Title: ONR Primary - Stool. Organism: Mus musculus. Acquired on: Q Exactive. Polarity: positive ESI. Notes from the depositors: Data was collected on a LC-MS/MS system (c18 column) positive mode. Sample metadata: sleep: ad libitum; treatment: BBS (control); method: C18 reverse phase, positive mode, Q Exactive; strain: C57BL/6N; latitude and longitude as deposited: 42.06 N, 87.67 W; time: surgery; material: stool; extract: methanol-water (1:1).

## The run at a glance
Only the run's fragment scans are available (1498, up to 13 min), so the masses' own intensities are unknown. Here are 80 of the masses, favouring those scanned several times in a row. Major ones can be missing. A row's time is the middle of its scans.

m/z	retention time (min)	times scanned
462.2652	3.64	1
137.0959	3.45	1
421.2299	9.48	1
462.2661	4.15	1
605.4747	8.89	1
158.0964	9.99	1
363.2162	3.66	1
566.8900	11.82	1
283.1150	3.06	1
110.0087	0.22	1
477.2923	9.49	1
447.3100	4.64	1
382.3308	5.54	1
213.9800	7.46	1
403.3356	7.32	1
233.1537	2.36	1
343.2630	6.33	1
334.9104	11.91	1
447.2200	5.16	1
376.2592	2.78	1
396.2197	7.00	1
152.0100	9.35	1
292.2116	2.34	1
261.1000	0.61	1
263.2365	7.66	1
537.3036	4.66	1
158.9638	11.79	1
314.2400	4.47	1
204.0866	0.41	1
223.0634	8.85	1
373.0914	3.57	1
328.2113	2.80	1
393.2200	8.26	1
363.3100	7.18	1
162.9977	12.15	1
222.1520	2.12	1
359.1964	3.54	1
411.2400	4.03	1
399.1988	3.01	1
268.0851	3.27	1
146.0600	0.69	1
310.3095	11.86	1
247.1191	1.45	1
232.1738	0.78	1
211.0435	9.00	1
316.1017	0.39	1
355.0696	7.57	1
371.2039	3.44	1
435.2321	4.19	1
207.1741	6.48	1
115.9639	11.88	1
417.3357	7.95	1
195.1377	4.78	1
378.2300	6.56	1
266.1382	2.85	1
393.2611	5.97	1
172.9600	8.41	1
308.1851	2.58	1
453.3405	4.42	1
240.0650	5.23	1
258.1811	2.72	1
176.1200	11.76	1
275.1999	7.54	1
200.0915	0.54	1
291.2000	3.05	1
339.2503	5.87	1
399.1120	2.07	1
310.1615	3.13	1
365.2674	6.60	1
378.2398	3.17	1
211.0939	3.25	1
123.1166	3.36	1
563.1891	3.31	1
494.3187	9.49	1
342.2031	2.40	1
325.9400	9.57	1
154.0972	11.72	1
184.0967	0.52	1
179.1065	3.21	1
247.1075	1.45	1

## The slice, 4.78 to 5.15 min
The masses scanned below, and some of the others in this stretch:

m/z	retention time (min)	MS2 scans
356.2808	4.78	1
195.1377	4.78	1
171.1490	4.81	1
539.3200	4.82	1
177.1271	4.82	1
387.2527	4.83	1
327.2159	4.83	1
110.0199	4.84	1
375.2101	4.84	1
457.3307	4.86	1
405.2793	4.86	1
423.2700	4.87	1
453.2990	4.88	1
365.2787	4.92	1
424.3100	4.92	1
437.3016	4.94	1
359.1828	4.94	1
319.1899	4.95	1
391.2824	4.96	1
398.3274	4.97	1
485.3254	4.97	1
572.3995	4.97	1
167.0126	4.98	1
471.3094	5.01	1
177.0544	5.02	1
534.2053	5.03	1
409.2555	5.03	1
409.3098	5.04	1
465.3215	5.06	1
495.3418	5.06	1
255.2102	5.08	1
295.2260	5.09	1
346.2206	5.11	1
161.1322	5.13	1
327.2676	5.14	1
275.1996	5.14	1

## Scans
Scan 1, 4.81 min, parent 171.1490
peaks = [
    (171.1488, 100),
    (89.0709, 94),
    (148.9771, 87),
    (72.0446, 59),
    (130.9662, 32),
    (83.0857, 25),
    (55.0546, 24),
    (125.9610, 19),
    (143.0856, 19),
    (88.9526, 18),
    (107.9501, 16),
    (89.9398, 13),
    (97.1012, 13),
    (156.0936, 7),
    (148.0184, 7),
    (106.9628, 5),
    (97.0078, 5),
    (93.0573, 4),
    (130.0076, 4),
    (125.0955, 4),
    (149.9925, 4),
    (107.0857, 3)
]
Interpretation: Tentatively 3-Cyclohexyl-1,1-dimethylurea, CN(C)C(=O)NC1CCCCC1 (C9H18N2O, [M+H]+). Estimated probability 0.59.
Peak formulas, by exact mass: 171.1488 precursor; 125.0955 C8H13O+ loss of CH6N2; 97.1012 C7H13+ loss of C2H6N2O; 89.0709 C3H9N2O+ loss of C6H10; 83.0857 C6H11+ loss of C3H8N2O; 72.0446 C3H6NO+ loss of C6H13N; 55.0546 C4H7+
Ranked candidates for C9H18N2O [M+H]+: 59% 3-Cyclohexyl-1,1-dimethylurea, CN(C)C(=O)NC1CCCCC1; 41% none of these

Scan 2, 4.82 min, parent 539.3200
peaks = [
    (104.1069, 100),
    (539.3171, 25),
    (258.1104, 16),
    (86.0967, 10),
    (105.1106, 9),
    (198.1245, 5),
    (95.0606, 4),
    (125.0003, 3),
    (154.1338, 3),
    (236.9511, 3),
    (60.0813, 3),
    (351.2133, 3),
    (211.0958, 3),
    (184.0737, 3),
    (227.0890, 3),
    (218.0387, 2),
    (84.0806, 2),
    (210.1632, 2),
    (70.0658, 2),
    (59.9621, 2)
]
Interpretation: Fragments with one fitting formula: 104.1069 C5H14NO+, 86.0967 C5H12N+. Possible markers: 104.1069 (choline).

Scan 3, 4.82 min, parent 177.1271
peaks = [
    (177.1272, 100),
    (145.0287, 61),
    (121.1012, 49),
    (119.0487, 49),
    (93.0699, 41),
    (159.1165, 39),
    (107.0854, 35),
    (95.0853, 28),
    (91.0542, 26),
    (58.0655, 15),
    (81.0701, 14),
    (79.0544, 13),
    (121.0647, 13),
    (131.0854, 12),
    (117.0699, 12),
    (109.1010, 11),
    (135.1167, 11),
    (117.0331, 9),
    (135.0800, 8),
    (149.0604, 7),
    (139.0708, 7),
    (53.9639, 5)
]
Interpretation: The ion is C12H17O+. This scan alone may not settle the call. Estimated probability 0.98.
Peak formulas, by exact mass: 177.1272 precursor; 159.1165 C12H15+ loss of H2O; 135.1167 C10H15+ loss of C2H2O; 135.0800 C9H11O+ loss of C3H6; 131.0854 C10H11+ loss of C2H6O; 121.1012 C9H13+ loss of C3H4O; 121.0647 C8H9O+ loss of C4H8; 119.0487 C8H7O+ loss of C4H10; 117.0699 C9H9+ loss of C3H8O; 109.1010 C8H13+ loss of C4H4O; 107.0854 C8H11+ loss of C4H6O; 95.0853 C7H11+ loss of C5H6O; 93.0699 C7H9+ loss of C5H8O; 91.0542 C7H7+ loss of C5H10O; 81.0701 C6H9+ loss of C6H8O; 79.0544 C6H7+ loss of C6H10O

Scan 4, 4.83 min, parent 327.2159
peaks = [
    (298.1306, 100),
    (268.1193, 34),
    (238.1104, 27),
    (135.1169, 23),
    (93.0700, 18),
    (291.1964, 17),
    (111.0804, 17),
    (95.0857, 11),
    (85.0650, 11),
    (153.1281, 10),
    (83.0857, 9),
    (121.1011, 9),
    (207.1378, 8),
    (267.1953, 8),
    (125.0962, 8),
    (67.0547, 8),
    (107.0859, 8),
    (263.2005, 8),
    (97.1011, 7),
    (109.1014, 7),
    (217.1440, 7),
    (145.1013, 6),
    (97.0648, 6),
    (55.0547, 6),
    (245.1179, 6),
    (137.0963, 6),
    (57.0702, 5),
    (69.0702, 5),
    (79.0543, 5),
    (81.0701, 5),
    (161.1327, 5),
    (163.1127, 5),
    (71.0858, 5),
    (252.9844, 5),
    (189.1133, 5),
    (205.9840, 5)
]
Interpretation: The ion is C18H31O5+. This scan alone may not settle the call. Some main peaks are unassigned, so the spectrum may be mixed.

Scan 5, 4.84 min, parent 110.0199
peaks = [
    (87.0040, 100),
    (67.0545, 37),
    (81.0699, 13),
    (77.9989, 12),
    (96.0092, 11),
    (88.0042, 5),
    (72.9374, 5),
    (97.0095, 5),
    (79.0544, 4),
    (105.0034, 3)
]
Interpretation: Unassigned.

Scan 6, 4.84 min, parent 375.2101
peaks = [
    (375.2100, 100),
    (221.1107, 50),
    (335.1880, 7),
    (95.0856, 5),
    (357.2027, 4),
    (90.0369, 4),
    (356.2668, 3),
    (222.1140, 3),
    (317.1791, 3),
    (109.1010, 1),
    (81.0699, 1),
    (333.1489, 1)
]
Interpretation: Formula candidates: C21H31N2O2S+, score 0.30. Fragments with one fitting formula: 95.0856 C7H11+.

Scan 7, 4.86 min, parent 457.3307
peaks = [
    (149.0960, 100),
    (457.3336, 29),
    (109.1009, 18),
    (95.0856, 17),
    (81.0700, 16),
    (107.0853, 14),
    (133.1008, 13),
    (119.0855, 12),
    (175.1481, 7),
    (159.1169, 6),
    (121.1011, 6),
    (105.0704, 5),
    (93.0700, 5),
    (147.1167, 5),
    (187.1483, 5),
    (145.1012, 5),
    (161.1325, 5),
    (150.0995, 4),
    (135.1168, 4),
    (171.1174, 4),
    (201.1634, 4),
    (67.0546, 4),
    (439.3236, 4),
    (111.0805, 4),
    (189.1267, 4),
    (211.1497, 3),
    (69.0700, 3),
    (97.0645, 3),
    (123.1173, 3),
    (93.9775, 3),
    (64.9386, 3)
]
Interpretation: The ion is C29H45O4+. This scan alone may not settle the call. Estimated probability 0.98.
Peak formulas, by exact mass: 457.3336 precursor; 201.1634 C15H21+; 187.1483 C14H19+; 175.1481 C13H19+; 171.1174 C13H15+; 161.1325 C12H17+; 159.1169 C12H15+; 149.0960 C10H13O+; 147.1167 C11H15+; 145.1012 C11H13+; 135.1168 C10H15+; 133.1008 C10H13+; 121.1011 C9H13+; 119.0855 C9H11+; 109.1009 C8H13+; 107.0853 C8H11+; 105.0704 C8H9+; 95.0856 C7H11+; 93.0700 C7H9+; 81.0700 C6H9+

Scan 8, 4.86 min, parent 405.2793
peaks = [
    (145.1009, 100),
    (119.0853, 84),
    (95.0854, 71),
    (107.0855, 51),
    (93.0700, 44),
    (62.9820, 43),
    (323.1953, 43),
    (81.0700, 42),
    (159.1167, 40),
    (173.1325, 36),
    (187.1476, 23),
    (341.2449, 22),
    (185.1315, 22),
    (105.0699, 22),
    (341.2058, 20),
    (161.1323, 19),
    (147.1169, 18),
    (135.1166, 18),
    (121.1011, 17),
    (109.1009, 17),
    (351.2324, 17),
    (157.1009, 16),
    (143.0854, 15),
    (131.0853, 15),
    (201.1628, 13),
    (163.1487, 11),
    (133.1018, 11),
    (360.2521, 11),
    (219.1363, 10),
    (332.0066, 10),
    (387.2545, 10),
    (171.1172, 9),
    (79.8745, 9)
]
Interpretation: Best ion formula, uncertain: C28H37O2+. This ion alone may not settle the call. Estimated probability 0.64.
Peak formulas, by exact mass: 351.2324 C24H31O2+ loss of C4H6; 201.1628 C15H21+; 187.1476 C14H19+; 185.1315 C14H17+; 173.1325 C13H17+; 171.1172 C13H15+; 163.1487 C12H19+; 161.1323 C12H17+; 159.1167 C12H15+; 157.1009 C12H13+; 147.1169 C11H15+; 145.1009 C11H13+; 143.0854 C11H11+; 135.1166 C10H15+; 133.1018 C10H13+; 131.0853 C10H11+; 121.1011 C9H13+; 119.0853 C9H11+; 109.1009 C8H13+; 107.0855 C8H11+; 105.0699 C8H9+; 95.0854 C7H11+; 93.0700 C7H9+; 81.0700 C6H9+

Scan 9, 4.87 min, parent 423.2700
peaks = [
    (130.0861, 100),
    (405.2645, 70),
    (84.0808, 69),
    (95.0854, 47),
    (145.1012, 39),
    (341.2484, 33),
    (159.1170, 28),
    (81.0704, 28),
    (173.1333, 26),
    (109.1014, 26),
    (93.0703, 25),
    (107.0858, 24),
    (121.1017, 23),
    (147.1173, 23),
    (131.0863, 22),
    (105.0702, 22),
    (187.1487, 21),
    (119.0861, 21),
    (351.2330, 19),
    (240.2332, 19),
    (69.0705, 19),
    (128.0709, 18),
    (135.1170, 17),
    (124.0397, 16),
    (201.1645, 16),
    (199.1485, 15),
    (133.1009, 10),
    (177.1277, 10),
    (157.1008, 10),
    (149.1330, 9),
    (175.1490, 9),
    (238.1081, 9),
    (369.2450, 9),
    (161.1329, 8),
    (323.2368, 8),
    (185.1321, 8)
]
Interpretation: Fragments with one fitting formula: 161.1329 C12H17+, 159.1170 C12H15+, 157.1008 C12H13+, 149.1330 C11H17+, 147.1173 C11H15+, 145.1012 C11H13+, 135.1170 C10H15+, 133.1009 C10H13+, 130.0861 C6H12NO2+, 128.0709 C6H10NO2+, 124.0397 C6H6NO2+, 121.1017 C9H13+, 119.0861 C9H11+, 109.1014 C8H13+, 107.0858 C8H11+, 105.0702 C8H9+, 95.0854 C7H11+, 93.0703 C7H9+, 84.0808 C5H10N+, 81.0704 C6H9+. Possible markers: 84.0808 (lysine or pipecolate immonium).

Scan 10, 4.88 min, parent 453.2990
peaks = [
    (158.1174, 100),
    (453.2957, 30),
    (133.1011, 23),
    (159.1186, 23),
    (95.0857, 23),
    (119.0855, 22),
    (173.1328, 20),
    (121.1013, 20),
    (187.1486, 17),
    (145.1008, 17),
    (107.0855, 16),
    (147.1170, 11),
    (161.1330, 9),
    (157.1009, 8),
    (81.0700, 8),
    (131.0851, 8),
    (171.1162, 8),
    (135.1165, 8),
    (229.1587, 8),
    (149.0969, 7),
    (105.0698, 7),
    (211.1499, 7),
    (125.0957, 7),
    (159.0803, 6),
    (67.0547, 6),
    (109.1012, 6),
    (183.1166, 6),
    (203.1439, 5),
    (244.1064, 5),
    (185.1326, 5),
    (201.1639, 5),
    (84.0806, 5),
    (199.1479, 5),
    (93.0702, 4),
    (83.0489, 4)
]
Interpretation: The ion is C29H41O4+. Estimated probability 0.98.
Peak formulas, by exact mass: 453.2957 precursor; 229.1587 C16H21O+; 201.1639 C15H21+; 199.1479 C15H19+; 187.1486 C14H19+; 185.1326 C14H17+; 183.1166 C14H15+; 173.1328 C13H17+; 171.1162 C13H15+; 161.1330 C12H17+; 159.0803 C11H11O+; 157.1009 C12H13+; 149.0969 C10H13O+; 147.1170 C11H15+; 145.1008 C11H13+; 135.1165 C10H15+; 133.1011 C10H13+; 131.0851 C10H11+; 125.0957 C8H13O+; 121.1013 C9H13+; 119.0855 C9H11+; 109.1012 C8H13+; 107.0855 C8H11+; 105.0698 C8H9+; 95.0857 C7H11+; 93.0702 C7H9+; 81.0700 C6H9+; 67.0547 C5H7+

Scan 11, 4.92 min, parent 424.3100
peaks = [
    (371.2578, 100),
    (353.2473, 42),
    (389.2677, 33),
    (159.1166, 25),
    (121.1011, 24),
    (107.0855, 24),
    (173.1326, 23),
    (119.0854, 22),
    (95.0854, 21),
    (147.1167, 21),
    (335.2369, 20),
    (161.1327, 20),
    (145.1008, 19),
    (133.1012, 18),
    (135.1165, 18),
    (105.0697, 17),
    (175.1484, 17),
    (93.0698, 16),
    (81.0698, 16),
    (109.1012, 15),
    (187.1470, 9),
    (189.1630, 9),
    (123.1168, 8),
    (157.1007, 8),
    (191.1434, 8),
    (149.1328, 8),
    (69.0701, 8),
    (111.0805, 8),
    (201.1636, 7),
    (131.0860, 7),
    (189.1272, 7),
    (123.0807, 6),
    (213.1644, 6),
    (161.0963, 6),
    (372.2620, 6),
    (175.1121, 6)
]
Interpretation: Fragments with one fitting formula: 173.1326 C13H17+, 161.1327 C12H17+, 159.1166 C12H15+, 157.1007 C12H13+, 149.1328 C11H17+, 147.1167 C11H15+, 145.1008 C11H13+, 135.1165 C10H15+, 133.1012 C10H13+, 131.0860 C10H11+, 123.1168 C9H15+, 123.0807 C8H11O+, 121.1011 C9H13+, 119.0854 C9H11+, 111.0805 C7H11O+, 109.1012 C8H13+, 107.0855 C8H11+, 105.0697 C8H9+, 95.0854 C7H11+, 93.0698 C7H9+, 81.0698 C6H9+, 69.0701 C5H9+.

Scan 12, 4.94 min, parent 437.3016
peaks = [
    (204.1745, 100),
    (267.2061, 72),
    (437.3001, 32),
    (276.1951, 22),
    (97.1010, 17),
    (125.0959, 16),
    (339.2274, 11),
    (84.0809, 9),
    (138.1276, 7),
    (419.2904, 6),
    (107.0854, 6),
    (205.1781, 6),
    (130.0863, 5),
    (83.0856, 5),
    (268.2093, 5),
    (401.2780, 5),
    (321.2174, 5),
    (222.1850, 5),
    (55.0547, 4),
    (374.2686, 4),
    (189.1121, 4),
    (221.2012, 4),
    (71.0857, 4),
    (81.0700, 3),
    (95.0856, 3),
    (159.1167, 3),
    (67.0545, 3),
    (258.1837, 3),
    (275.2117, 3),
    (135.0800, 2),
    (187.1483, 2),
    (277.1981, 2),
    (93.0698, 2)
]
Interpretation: Best ion formula, uncertain: C24H41N2O5+. Estimated probability 0.64.
Peak formulas, by exact mass: 437.3001 precursor; 419.2904 C24H39N2O4+ loss of H2O; 401.2780 C24H37N2O3+ loss of 2 H2O; 374.2686 C23H36NO3+ loss of CH5NO2; 339.2274 C18H31N2O4+ loss of C6H10O; 321.2174 C18H29N2O3+; 276.1951 C17H26NO2+; 267.2061 C15H27N2O2+; 222.1850 C14H24NO+; 204.1745 C14H22N+; 138.1276 C9H16N+; 130.0863 C6H12NO2+; 125.0959 C8H13O+; 107.0854 C8H11+; 97.1010 C7H13+; 84.0809 C5H10N+; 83.0856 C6H11+; 55.0547 C4H7+

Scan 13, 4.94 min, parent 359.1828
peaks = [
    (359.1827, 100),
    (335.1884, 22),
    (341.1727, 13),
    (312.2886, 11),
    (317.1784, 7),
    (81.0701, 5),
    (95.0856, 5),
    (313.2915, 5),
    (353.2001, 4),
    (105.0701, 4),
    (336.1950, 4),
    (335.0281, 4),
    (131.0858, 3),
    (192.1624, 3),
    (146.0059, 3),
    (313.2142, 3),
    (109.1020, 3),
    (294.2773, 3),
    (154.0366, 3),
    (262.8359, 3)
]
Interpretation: Best ion formula, uncertain: C19H28NaO5+. This scan alone may not settle the call.

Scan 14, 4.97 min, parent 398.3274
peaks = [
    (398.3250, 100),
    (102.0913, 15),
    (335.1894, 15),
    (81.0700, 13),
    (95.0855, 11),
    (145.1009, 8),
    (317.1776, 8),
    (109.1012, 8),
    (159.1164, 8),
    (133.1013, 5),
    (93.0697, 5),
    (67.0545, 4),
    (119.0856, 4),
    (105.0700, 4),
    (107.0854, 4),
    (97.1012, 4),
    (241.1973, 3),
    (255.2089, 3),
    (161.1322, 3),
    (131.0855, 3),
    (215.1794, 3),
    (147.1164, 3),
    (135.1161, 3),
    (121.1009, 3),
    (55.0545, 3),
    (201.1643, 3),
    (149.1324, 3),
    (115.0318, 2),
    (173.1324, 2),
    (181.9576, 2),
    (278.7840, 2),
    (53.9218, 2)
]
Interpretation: Best ion formula, uncertain: C23H44NO4+. Estimated probability 0.74.
Peak formulas, by exact mass: 398.3250 precursor; 215.1794 C16H23+; 201.1643 C15H21+; 173.1324 C13H17+; 161.1322 C12H17+; 159.1164 C12H15+; 149.1324 C11H17+; 147.1164 C11H15+; 145.1009 C11H13+; 135.1161 C10H15+; 133.1013 C10H13+; 131.0855 C10H11+; 121.1009 C9H13+; 119.0856 C9H11+; 109.1012 C8H13+; 107.0854 C8H11+; 105.0700 C8H9+; 102.0913 C5H12NO+; 97.1012 C7H13+; 95.0855 C7H11+; 93.0697 C7H9+; 81.0700 C6H9+; 67.0545 C5H7+; 55.0545 C4H7+

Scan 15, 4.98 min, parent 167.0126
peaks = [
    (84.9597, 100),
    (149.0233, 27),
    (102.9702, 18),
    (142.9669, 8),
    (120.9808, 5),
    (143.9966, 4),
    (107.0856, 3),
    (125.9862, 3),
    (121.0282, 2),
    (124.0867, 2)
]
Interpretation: Likely inorganic or metal-containing ion. This scan alone may not settle the call. Estimated probability 0.78.

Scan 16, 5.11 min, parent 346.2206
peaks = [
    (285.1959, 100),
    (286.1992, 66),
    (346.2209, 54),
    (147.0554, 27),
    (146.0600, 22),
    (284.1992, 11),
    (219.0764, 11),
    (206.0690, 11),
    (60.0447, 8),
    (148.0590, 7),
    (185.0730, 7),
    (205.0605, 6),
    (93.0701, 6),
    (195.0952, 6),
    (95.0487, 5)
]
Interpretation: Best ion formula, uncertain: C20H29N2O3+. What was isolated is the M+1 isotope of that ion. Estimated probability 0.76.

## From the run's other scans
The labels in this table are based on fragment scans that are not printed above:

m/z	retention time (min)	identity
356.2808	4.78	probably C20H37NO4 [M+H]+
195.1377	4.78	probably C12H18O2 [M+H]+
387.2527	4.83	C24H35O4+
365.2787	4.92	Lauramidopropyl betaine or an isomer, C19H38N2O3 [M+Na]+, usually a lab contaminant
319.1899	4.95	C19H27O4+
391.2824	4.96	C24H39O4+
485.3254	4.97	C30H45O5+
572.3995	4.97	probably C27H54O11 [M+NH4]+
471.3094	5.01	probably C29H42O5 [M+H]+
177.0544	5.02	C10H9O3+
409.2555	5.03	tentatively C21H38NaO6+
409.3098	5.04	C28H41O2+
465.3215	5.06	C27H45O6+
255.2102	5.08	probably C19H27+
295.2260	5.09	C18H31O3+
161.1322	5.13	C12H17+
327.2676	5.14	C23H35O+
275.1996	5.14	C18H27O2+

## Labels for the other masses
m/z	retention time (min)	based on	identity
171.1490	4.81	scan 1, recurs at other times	tentatively 3-Cyclohexyl-1,1-dimethylurea, C9H18N2O [M+H]+ (perhaps background, or a peak's tail)
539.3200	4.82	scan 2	unlabelled
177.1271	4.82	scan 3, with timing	probably [M+H-H2O]+ of the molecule that gives 195.1377 (C12H18O2)
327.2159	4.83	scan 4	probably C18H31O5+ (the spectrum may be mixed)
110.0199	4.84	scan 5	unlabelled
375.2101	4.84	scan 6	unlabelled
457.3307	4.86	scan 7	probably C29H45O4+
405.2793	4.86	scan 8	tentatively C28H37O2+
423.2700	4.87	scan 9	unlabelled
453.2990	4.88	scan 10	C29H41O4+
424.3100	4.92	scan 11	unlabelled
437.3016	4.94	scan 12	tentatively C24H41N2O5+
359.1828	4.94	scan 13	tentatively C19H28NaO5+
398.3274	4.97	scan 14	tentatively C23H44NO4+
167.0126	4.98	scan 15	probably an inorganic or metal-containing ion
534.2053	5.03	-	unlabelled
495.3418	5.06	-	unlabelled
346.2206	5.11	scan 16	perhaps an isotope peak of C20H29N2O3+

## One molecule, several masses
- At 4.78 min, 2 masses probably come from one molecule, C12H18O2: 195.1377 [M+H]+ and 177.1271 [M+H-H2O]+.